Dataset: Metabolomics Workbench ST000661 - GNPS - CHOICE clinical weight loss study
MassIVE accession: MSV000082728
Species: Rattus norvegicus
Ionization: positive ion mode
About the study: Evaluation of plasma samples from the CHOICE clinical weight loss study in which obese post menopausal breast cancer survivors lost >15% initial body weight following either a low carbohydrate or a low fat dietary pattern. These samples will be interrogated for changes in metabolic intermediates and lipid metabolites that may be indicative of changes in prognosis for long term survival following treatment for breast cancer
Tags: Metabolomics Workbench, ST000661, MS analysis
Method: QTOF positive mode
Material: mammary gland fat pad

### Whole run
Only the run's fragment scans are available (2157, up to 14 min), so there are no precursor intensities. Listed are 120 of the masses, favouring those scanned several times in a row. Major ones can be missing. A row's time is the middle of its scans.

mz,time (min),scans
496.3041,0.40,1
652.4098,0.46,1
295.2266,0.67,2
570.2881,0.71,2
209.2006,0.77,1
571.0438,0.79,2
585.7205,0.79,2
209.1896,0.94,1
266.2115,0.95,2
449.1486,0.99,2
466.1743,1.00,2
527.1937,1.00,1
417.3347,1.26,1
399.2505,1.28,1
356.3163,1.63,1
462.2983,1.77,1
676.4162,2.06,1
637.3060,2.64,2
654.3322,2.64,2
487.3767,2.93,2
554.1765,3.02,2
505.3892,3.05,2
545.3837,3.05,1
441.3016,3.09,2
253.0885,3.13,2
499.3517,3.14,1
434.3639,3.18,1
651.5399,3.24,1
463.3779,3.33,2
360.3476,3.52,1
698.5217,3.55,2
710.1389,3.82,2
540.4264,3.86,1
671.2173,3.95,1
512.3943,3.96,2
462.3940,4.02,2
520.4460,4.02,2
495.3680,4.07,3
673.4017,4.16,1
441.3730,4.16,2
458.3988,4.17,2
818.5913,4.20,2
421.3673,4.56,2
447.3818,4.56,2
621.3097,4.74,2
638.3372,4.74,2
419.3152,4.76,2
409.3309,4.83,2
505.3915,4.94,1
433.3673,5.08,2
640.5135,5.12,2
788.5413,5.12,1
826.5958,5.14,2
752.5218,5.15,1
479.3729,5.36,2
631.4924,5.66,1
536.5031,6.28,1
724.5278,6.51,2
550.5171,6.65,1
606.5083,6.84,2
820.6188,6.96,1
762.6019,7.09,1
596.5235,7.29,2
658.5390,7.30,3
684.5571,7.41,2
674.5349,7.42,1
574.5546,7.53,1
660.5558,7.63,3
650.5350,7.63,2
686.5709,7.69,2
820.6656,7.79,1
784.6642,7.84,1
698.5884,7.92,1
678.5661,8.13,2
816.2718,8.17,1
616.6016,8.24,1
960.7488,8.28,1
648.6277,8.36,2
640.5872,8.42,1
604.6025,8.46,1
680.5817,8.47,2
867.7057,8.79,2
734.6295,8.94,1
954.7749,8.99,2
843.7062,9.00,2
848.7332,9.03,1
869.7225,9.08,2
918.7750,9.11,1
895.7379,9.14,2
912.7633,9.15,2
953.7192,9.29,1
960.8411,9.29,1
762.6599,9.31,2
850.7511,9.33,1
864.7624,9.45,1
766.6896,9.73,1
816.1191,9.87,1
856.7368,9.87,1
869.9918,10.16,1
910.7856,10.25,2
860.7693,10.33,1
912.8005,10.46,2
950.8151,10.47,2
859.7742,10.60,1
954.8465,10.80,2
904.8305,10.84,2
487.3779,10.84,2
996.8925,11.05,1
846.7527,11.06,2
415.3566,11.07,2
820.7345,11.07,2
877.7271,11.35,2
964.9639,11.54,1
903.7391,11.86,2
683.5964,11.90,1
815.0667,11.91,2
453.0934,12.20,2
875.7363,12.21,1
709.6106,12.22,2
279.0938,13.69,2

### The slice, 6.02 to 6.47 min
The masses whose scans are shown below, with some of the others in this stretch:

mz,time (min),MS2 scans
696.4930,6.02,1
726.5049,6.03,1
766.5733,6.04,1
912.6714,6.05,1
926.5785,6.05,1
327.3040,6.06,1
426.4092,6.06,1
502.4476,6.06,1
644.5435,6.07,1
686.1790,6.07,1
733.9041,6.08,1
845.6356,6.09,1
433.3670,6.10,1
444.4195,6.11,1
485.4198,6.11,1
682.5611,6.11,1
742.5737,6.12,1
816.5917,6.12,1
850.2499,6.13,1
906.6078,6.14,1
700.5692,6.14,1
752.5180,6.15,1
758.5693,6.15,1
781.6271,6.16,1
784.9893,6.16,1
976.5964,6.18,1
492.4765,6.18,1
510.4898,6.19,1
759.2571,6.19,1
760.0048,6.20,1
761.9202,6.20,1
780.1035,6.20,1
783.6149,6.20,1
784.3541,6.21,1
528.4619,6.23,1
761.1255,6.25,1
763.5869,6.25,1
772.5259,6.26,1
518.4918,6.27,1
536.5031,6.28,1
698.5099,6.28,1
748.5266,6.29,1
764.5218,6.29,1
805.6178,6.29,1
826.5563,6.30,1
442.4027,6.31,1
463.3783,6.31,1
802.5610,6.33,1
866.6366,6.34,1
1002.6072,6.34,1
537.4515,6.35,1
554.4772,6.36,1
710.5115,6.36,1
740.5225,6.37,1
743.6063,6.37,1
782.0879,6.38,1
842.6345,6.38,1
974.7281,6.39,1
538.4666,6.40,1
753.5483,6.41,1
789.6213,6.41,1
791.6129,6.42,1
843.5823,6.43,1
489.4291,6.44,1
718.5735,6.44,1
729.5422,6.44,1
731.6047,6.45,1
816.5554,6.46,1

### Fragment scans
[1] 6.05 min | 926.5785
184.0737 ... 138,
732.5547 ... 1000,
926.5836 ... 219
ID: Tentative composition C47H86NNaO13P+. This ion alone may not settle the call.

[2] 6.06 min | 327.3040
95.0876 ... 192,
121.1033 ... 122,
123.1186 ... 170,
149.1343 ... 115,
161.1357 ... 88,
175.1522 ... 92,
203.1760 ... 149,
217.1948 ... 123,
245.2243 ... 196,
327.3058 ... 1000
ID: Ion formula C24H39+; adduct and structure open.

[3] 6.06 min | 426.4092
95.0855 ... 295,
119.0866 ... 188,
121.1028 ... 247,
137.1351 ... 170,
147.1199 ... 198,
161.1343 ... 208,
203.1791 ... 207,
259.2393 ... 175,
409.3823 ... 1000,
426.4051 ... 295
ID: Neutral losses: NH3 to 409.3823. Tentative formulas, best first: C30H52N+ 0.82. Under C30H52N+: fragments: 409.3823 C30H49+, 203.1791 C15H23+, 119.0866 C9H11+, 95.0855 C7H11+.

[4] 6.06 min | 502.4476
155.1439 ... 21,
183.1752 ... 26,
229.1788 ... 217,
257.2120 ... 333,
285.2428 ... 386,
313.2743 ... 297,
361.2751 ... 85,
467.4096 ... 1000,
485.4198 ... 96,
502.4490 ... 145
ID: Fragments are those of a diacylglycerol. Mass fits DG 26:0, C29H56O5, as [M+NH4]+.
Assigned peaks:
502.4490 = precursor
485.4198 = C29H57O5+
467.4096 = C29H55O4+
313.2743 = C19H37O3+
285.2428 = C17H33O3+
257.2120 = C15H29O3+
229.1788 = C13H25O3+

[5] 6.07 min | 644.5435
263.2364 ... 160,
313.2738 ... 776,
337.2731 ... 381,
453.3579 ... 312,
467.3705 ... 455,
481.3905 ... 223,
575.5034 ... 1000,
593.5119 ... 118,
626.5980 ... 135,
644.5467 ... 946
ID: Tentative composition C37H74NO7+.

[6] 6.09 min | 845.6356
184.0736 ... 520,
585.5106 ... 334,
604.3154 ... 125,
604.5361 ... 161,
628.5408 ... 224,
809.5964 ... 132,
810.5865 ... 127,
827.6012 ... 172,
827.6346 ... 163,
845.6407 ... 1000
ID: Ion C46H90N2O9P+, likely [M+NH4]+ of C46H86NO9P; structure open.
Assigned peaks:
845.6407 = precursor
827.6012 = C46H86NO9P+•
809.5964 = C46H84NO8P+•
628.5408 = C37H75NO4P+
184.0736 = C5H15NO4P+

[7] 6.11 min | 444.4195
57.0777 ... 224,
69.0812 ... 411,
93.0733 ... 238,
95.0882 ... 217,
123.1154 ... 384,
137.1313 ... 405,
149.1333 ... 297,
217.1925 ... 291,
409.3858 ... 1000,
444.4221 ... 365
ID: Tentative composition C30H54NO+. A better scan would help confirm this.

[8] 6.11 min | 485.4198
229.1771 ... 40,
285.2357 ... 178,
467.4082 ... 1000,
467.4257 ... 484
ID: Elutes with scan 4, and the two masses fit one molecule, C29H56O5, as [M+NH4]+ there and [M+H]+ here. That would make the ion C29H57O5+.
Assigned peaks:
467.4082 = C29H55O4+

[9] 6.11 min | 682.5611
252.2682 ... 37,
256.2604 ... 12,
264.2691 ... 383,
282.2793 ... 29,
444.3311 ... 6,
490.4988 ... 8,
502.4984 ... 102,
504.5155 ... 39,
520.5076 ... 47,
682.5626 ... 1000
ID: Ion formula C40H76NO7+; adduct and structure open.
Assigned peaks:
682.5626 = precursor
520.5076 = C34H66NO2+
504.5155 = C34H66NO+
502.4984 = C34H64NO+
282.2793 = C18H36NO+
264.2691 = C18H34N+
252.2682 = C17H34N+

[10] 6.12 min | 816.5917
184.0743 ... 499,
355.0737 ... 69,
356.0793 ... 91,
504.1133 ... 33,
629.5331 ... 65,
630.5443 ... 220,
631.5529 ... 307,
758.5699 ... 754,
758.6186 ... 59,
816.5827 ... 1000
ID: ether phosphatidylcholine; PC O-40:8; C48H82NO7P; [M+H]+.
Assigned peaks:
816.5827 = precursor
630.5443 = C40H72NO4+
184.0743 = C5H15NO4P+

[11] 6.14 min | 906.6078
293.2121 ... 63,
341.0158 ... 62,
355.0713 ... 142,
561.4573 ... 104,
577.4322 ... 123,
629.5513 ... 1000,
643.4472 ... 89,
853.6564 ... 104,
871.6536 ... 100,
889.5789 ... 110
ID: PI 38:3, C47H85O13P, [M+NH4]+; phosphatidylinositol by its class-specific fragments.
Assigned peaks:
889.5789 = C47H86O13P+
629.5513 = C41H73O4+
577.4322 = C31H61O9+
355.0713 = C19H16O5P+
293.2121 = C18H29O3+

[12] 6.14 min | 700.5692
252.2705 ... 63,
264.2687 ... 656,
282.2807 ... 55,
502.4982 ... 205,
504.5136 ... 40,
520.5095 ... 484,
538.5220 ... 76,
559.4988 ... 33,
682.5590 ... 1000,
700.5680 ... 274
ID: hexosylceramide; HexCer 18:1;O2/16:0; C40H77NO8; [M+H]+.
Assigned peaks:
700.5680 = precursor
682.5590 = C40H76NO7+
538.5220 = C34H68NO3+
520.5095 = C34H66NO2+
504.5136 = C34H66NO+
502.4982 = C34H64NO+
282.2807 = C18H36NO+
264.2687 = C18H34N+
252.2705 = C17H34N+

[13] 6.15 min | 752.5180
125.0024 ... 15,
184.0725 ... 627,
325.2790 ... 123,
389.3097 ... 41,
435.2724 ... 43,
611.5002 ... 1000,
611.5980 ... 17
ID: Ion formula C42H75NO8P+; adduct and structure open.

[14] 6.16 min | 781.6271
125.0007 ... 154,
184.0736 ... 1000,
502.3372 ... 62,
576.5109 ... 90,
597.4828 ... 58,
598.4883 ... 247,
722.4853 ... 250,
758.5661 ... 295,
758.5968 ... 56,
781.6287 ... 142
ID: [M+H]+ of SM 40:4;O2, C45H85N2O6P.
Assigned peaks:
781.6287 = precursor
576.5109 = C33H71NO4P+
184.0736 = C5H15NO4P+
125.0007 = C2H6O4P+

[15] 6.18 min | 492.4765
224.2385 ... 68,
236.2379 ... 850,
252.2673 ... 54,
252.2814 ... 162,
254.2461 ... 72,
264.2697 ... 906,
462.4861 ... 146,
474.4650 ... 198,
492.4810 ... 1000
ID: Ion formula C32H62NO2+; adduct and structure open.
Assigned peaks:
492.4810 = precursor
474.4650 = C32H60NO+
264.2697 = C18H34N+
252.2673 = C17H34N+
236.2379 = C16H30N+
224.2385 = C15H30N+

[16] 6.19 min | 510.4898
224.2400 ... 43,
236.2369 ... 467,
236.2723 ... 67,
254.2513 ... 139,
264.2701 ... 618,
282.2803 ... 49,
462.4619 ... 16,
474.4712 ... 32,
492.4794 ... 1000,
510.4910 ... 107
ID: ceramide; Cer 32:1;O2; C32H63NO3; [M+H]+.
Assigned peaks:
510.4910 = precursor
492.4794 = C32H62NO2+
282.2803 = C18H36NO+
264.2701 = C18H34N+
236.2369 = C16H30N+

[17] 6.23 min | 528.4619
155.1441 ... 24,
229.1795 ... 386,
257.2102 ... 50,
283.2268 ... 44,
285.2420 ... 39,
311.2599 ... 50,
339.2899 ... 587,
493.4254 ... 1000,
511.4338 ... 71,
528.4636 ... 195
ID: Level 3: DG 10:0_18:1 | C31H58O5 | [M+NH4]+.
Assigned peaks:
528.4636 = precursor
511.4338 = C31H59O5+
493.4254 = C31H57O4+
339.2899 = C21H39O3+
311.2599 = C19H35O3+
283.2268 = C17H31O3+
257.2102 = C15H29O3+
229.1795 = C13H25O3+

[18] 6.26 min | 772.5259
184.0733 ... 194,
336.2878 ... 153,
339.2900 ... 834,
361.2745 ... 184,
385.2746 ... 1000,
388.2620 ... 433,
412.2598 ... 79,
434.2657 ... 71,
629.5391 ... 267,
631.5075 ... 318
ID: Ion formula C45H75NO7P+; adduct and structure open.
Assigned peaks:
434.2657 = C21H41NO6P+
412.2598 = C22H39NO4P+
385.2746 = C25H37O3+
361.2745 = C23H37O3+
339.2900 = C21H39O3+
184.0733 = C5H15NO4P+

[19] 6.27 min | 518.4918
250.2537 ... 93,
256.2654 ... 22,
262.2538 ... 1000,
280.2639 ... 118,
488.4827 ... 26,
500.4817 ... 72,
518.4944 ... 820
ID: Ion formula C34H64NO2+; adduct and structure open.
Assigned peaks:
518.4944 = precursor
500.4817 = C34H62NO+
280.2639 = C18H34NO+
262.2538 = C18H32N+
250.2537 = C17H32N+

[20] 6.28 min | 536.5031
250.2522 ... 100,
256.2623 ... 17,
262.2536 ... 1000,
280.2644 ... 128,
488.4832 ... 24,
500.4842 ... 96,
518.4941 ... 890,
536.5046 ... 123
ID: Ion C34H66NO3+, likely [M+H]+ of C34H65NO3; structure open.
Assigned peaks:
536.5046 = precursor
518.4941 = C34H64NO2+
500.4842 = C34H62NO+
280.2644 = C18H34NO+
262.2536 = C18H32N+
250.2522 = C17H32N+

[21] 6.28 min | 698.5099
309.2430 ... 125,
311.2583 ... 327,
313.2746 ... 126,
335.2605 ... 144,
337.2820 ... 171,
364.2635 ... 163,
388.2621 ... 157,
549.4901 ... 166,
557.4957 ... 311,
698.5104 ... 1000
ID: A weak lead: PE O-34:4, C39H72NO7P, [M+H]+. A better scan would help confirm this.
Assigned peaks:
698.5104 = precursor
557.4957 = C37H65O3+
549.4901 = C35H65O4+
388.2621 = C20H39NO4P+
313.2746 = C19H37O3+
311.2583 = C19H35O3+
309.2430 = C19H33O3+

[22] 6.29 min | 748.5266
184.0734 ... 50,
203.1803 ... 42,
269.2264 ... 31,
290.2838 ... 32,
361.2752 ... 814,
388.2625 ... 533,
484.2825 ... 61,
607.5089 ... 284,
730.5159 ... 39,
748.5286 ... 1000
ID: Ion formula C43H75NO7P+; adduct and structure open.
Assigned peaks:
748.5286 = precursor
730.5159 = C43H73NO6P+
607.5089 = C41H67O3+
484.2825 = C25H43NO6P+
361.2752 = C23H37O3+
203.1803 = C15H23+
184.0734 = C5H15NO4P+

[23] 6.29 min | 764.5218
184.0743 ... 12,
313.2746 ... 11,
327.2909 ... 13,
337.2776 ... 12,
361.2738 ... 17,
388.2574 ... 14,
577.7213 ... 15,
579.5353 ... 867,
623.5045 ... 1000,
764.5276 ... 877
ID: PE 38:6, C43H74NO8P, [M+H]+; phosphatidylethanolamine by its class-specific fragments.
Assigned peaks:
764.5276 = precursor
623.5045 = C41H67O4+
579.5353 = C37H71O4+

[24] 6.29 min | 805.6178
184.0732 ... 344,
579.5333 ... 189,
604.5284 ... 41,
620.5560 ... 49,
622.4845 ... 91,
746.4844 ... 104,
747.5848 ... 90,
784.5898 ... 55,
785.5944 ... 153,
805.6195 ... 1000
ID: Ion C47H86N2O6P+, likely [M+H]+ of C47H85N2O6P; structure open.
Assigned peaks:
805.6195 = precursor
747.5848 = C44H80N2O5P+
622.4845 = C36H67N2O4P+•
184.0732 = C5H15NO4P+

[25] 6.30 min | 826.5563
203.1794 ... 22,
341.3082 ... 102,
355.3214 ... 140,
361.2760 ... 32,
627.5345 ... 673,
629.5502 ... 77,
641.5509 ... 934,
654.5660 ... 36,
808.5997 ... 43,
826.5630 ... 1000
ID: Fragments are those of a phosphatidylserine. Mass fits PS 39:4, C45H80NO10P, as [M+H]+.
Assigned peaks:
826.5630 = precursor
641.5509 = C42H73O4+
629.5502 = C41H73O4+
627.5345 = C41H71O4+
355.3214 = C22H43O3+
341.3082 = C24H39N+•

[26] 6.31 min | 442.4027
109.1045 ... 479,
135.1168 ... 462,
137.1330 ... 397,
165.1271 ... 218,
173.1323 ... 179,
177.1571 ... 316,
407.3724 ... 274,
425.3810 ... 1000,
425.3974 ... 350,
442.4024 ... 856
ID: Ion formula C30H52NO+; adduct and structure open.
Chance of each structure for C30H51NO [M+H]+:
C=C(C)C1CCC2(CO)CCC3(C)C(CCC4C5(C)CCC(N)C(C)(C)C5CCC43C)C12 (13%)
CC1(C)CCC23CCC4(C)C(CCC5C6(C)CCC(N)C(C)(C)C6CCC54C)C2C1OC3 (8%)
CC1(C)CCC2(CN)CCC3(C)C(=CCC4C5(C)CCC(O)C(C)(C)C5CCC43C)C2C1 (6%)
C=C(C)C1CCC2(CO)CCC3(C)C(CCC4C5(C)CCCNC(C)(C)C5CCC43C)C12 (4%)
C=C(C)C1CCC2(C)C(CC=C3C4C(C)C(C)CCC4(CO)CCC32C)C1(C)CCCN (3%)
not listed (66%)
Assigned peaks:
442.4024 = precursor
425.3810 = C30H49O+
173.1323 = C13H17+
165.1271 = C11H17O+
137.1330 = C10H17+
135.1168 = C10H15+

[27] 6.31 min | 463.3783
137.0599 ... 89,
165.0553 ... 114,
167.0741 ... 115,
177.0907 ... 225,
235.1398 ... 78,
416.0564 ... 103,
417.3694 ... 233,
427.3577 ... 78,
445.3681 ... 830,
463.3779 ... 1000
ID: Ion C29H51O4+, likely [M+H]+ of C29H50O4; structure open.
Chance of each structure for C29H50O4 [M+H]+:
CC1=C(C)C(=O)C2(CCC(C)(O)CCCC(C)CCCC(C)CCCC(C)C)OC2(C)C1=O (12%)
Alpha-Tocospiro A, CC(=O)C1(O)C(C)=C(C)C(=O)C12CCC(C)(CCCC(C)CCCC(C)CCCC(C)C)O2 (11%)
CC1=C(CCC(C)(O)CCCC(C)CCCC(C)CCCC(C)C)C(=O)C2(C)OC2(C)C1=O (11%)
CC(=O)C12OC(C)(CCCC(C)CCCC(C)CCCC(C)C)CCC1(O)C(=O)C(C)=C2C (5%)
CC1=C2CCC(C)(CCCC(C)CCCC(C)CCCC(C)C)OC23OC3(C)C(C)(O)C1=O (3%)
not listed (58%)
Assigned peaks:
463.3779 = precursor
445.3681 = C29H49O3+
427.3577 = C29H47O2+
177.0907 = C11H13O2+
165.0553 = C9H9O3+
137.0599 = C8H9O2+

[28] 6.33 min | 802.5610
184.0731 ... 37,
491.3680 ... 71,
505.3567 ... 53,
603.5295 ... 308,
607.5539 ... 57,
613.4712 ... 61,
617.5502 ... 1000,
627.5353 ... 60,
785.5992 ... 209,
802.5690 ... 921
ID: [M+H]+ of PS 37:2, C43H80NO10P (rule-based lipid annotation).
Assigned peaks:
802.5690 = precursor
627.5353 = C41H71O4+
617.5502 = C40H73O4+
491.3680 = C30H52O3P+

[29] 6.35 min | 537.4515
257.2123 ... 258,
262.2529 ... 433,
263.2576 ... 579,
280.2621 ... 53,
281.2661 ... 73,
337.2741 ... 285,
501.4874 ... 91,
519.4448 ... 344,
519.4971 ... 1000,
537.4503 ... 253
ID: Ion formula C33H61O5+; adduct and structure open. Much of the strong signal is not assigned to this ion.

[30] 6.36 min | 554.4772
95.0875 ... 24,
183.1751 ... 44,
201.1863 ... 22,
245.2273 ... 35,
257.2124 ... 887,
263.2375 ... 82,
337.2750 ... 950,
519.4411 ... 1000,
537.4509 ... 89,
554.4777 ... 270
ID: Lipid: DG 12:0_18:2 (C33H60O5, [M+NH4]+).
Assigned peaks:
554.4777 = precursor
537.4509 = C33H61O5+
519.4411 = C33H59O4+
337.2750 = C21H37O3+
263.2375 = C18H31O+
257.2124 = C15H29O3+
183.1751 = C12H23O+

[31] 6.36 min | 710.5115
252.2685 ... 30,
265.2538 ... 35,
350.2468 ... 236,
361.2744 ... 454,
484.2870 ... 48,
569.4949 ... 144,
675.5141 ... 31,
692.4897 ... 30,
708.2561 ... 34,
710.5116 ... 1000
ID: Tentative composition C40H73NO7P+.
Assigned peaks:
710.5116 = precursor
569.4949 = C38H65O3+
361.2744 = C23H37O3+
265.2538 = C18H33O+
252.2685 = C17H34N+

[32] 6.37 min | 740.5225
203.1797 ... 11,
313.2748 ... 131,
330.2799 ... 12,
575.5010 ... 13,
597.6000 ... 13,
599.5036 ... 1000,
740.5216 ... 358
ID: PE 36:4, C41H74NO8P, [M+H]+; phosphatidylethanolamine by its class-specific fragments.
Assigned peaks:
740.5216 = precursor
599.5036 = C39H67O4+
313.2748 = C19H37O3+

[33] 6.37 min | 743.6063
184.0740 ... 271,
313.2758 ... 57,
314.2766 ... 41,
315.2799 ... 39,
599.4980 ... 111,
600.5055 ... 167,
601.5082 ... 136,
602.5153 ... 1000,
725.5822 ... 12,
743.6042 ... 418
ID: [M+H]+ of SM 37:2;O2, C42H83N2O6P. A better scan would help confirm this.
Assigned peaks:
743.6042 = precursor
184.0740 = C5H15NO4P+

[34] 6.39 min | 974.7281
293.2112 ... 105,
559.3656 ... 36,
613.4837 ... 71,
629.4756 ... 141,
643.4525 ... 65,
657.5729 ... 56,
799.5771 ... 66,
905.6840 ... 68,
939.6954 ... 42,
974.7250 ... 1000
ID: Neutral losses: H2O + NH3 to 939.6954.

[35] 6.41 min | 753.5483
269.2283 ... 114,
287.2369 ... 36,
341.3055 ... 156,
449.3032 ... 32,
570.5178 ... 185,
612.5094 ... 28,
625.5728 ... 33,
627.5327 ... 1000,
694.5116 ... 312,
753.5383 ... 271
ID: Tentative composition C40H80O10P+. The selected precursor is its M+2 isotope peak.

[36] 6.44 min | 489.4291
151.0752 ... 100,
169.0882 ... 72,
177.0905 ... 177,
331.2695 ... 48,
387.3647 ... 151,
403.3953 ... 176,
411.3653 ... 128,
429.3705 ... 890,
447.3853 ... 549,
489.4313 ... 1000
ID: Neutral losses: C3H6 to 447.3853. Tentative formulas, best first: C32H57O3+ 0.85. Top candidate: [M+H]+ of C32H56O3. Under C32H57O3+: peaks explained: 447.3853 C29H51O3+, 429.3705 C29H49O2+, 411.3653 C29H47O+, 403.3953 C28H51O+, 387.3647 C27H47O+, 177.0905 C11H13O2+, 151.0752 C9H11O2+.

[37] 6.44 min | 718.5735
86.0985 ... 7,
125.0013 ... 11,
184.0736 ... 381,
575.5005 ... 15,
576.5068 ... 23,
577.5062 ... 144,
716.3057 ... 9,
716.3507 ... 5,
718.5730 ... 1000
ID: Lipid: PC O-32:1 (C40H80NO7P, [M+H]+).
Assigned peaks:
718.5730 = precursor
184.0736 = C5H15NO4P+

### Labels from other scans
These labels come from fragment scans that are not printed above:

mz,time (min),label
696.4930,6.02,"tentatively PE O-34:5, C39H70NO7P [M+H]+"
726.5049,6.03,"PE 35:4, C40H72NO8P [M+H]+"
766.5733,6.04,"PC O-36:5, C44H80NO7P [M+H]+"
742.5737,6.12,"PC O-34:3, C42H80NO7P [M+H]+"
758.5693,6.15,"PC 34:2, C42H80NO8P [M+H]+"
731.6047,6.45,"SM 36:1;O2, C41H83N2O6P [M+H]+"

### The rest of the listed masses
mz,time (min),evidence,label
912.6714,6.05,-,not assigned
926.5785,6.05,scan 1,tentatively C47H86NNaO13P+
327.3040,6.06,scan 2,probably C24H39+
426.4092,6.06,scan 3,not assigned
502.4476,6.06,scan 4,"DG 26:0, C29H56O5 [M+NH4]+"
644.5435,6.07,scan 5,tentatively C37H74NO7+
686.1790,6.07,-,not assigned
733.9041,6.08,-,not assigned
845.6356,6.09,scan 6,probably C46H86NO9P [M+NH4]+
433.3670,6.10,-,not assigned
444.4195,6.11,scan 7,tentatively C30H54NO+
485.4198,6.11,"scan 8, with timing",probably [M+H]+ of the molecule that gives 502.4476 (DG 26:0)
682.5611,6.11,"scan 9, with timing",probably [M+H-H2O]+ of the molecule that gives 700.5692 (HexCer 18:1;O2/16:0)
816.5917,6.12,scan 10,"PC O-40:8, C48H82NO7P [M+H]+"
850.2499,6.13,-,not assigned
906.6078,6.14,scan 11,"PI 38:3, C47H85O13P [M+NH4]+"
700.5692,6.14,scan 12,"HexCer 18:1;O2/16:0, C40H77NO8 [M+H]+"
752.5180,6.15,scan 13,probably C42H75NO8P+
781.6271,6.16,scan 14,"SM 40:4;O2, C45H85N2O6P [M+H]+"
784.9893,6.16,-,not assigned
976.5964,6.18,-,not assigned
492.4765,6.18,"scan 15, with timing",probably [M+H-H2O]+ of the molecule that gives 510.4898 (Cer 32:1;O2)
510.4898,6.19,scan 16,"Cer 32:1;O2, C32H63NO3 [M+H]+"
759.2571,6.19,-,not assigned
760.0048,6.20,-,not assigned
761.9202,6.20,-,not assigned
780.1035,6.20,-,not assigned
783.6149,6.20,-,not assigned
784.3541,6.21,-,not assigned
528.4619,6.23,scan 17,"DG 10:0_18:1, C31H58O5 [M+NH4]+"
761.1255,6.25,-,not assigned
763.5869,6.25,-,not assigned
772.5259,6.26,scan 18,C45H75NO7P+
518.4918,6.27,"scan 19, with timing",probably [M+H-H2O]+ of the molecule that gives 536.5031 (C34H65NO3)
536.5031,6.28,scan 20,probably C34H65NO3 [M+H]+
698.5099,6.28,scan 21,"tentatively PE O-34:4, C39H72NO7P [M+H]+"
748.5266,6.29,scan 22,C43H75NO7P+
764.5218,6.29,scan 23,"PE 38:6, C43H74NO8P [M+H]+"
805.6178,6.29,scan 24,probably C47H85N2O6P [M+H]+
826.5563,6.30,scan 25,"PS 39:4, C45H80NO10P [M+H]+"
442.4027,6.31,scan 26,C30H52NO+
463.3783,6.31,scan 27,probably C29H50O4 [M+H]+
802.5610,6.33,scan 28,"PS 37:2, C43H80NO10P [M+H]+"
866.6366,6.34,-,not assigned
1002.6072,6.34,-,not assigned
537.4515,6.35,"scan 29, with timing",probably [M+H]+ of the molecule that gives 554.4772 (DG 12:0_18:2)
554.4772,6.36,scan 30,"DG 12:0_18:2, C33H60O5 [M+NH4]+"
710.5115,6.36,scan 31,tentatively C40H73NO7P+
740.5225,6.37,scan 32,"PE 36:4, C41H74NO8P [M+H]+"
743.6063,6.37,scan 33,"likely SM 37:2;O2, C42H83N2O6P [M+H]+"
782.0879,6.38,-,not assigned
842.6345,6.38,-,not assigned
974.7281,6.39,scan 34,not assigned
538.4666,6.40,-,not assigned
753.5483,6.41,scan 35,perhaps an isotope peak of C40H80O10P+
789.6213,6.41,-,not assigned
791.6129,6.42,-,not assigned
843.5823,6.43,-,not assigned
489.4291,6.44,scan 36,not assigned
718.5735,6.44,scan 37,"PC O-32:1, C40H80NO7P [M+H]+"
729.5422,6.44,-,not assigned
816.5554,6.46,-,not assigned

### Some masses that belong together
- At 6.06 min, 2 masses probably come from one molecule, DG 26:0 (C29H56O5): 502.4476 [M+NH4]+ and 485.4198 [M+H]+.
- At 6.14 min, 2 masses probably come from one molecule, HexCer 18:1;O2/16:0 (C40H77NO8): 700.5692 [M+H]+ and 682.5611 [M+H-H2O]+.
- At 6.19 min, 2 masses probably come from one molecule, Cer 32:1;O2 (C32H63NO3): 510.4898 [M+H]+ and 492.4765 [M+H-H2O]+.
- At 6.28 min, 2 masses probably come from one molecule, C34H65NO3: 536.5031 [M+H]+ and 518.4918 [M+H-H2O]+.
- At 6.36 min, 2 masses probably come from one molecule, DG 12:0_18:2 (C33H60O5): 554.4772 [M+NH4]+ and 537.4515 [M+H]+.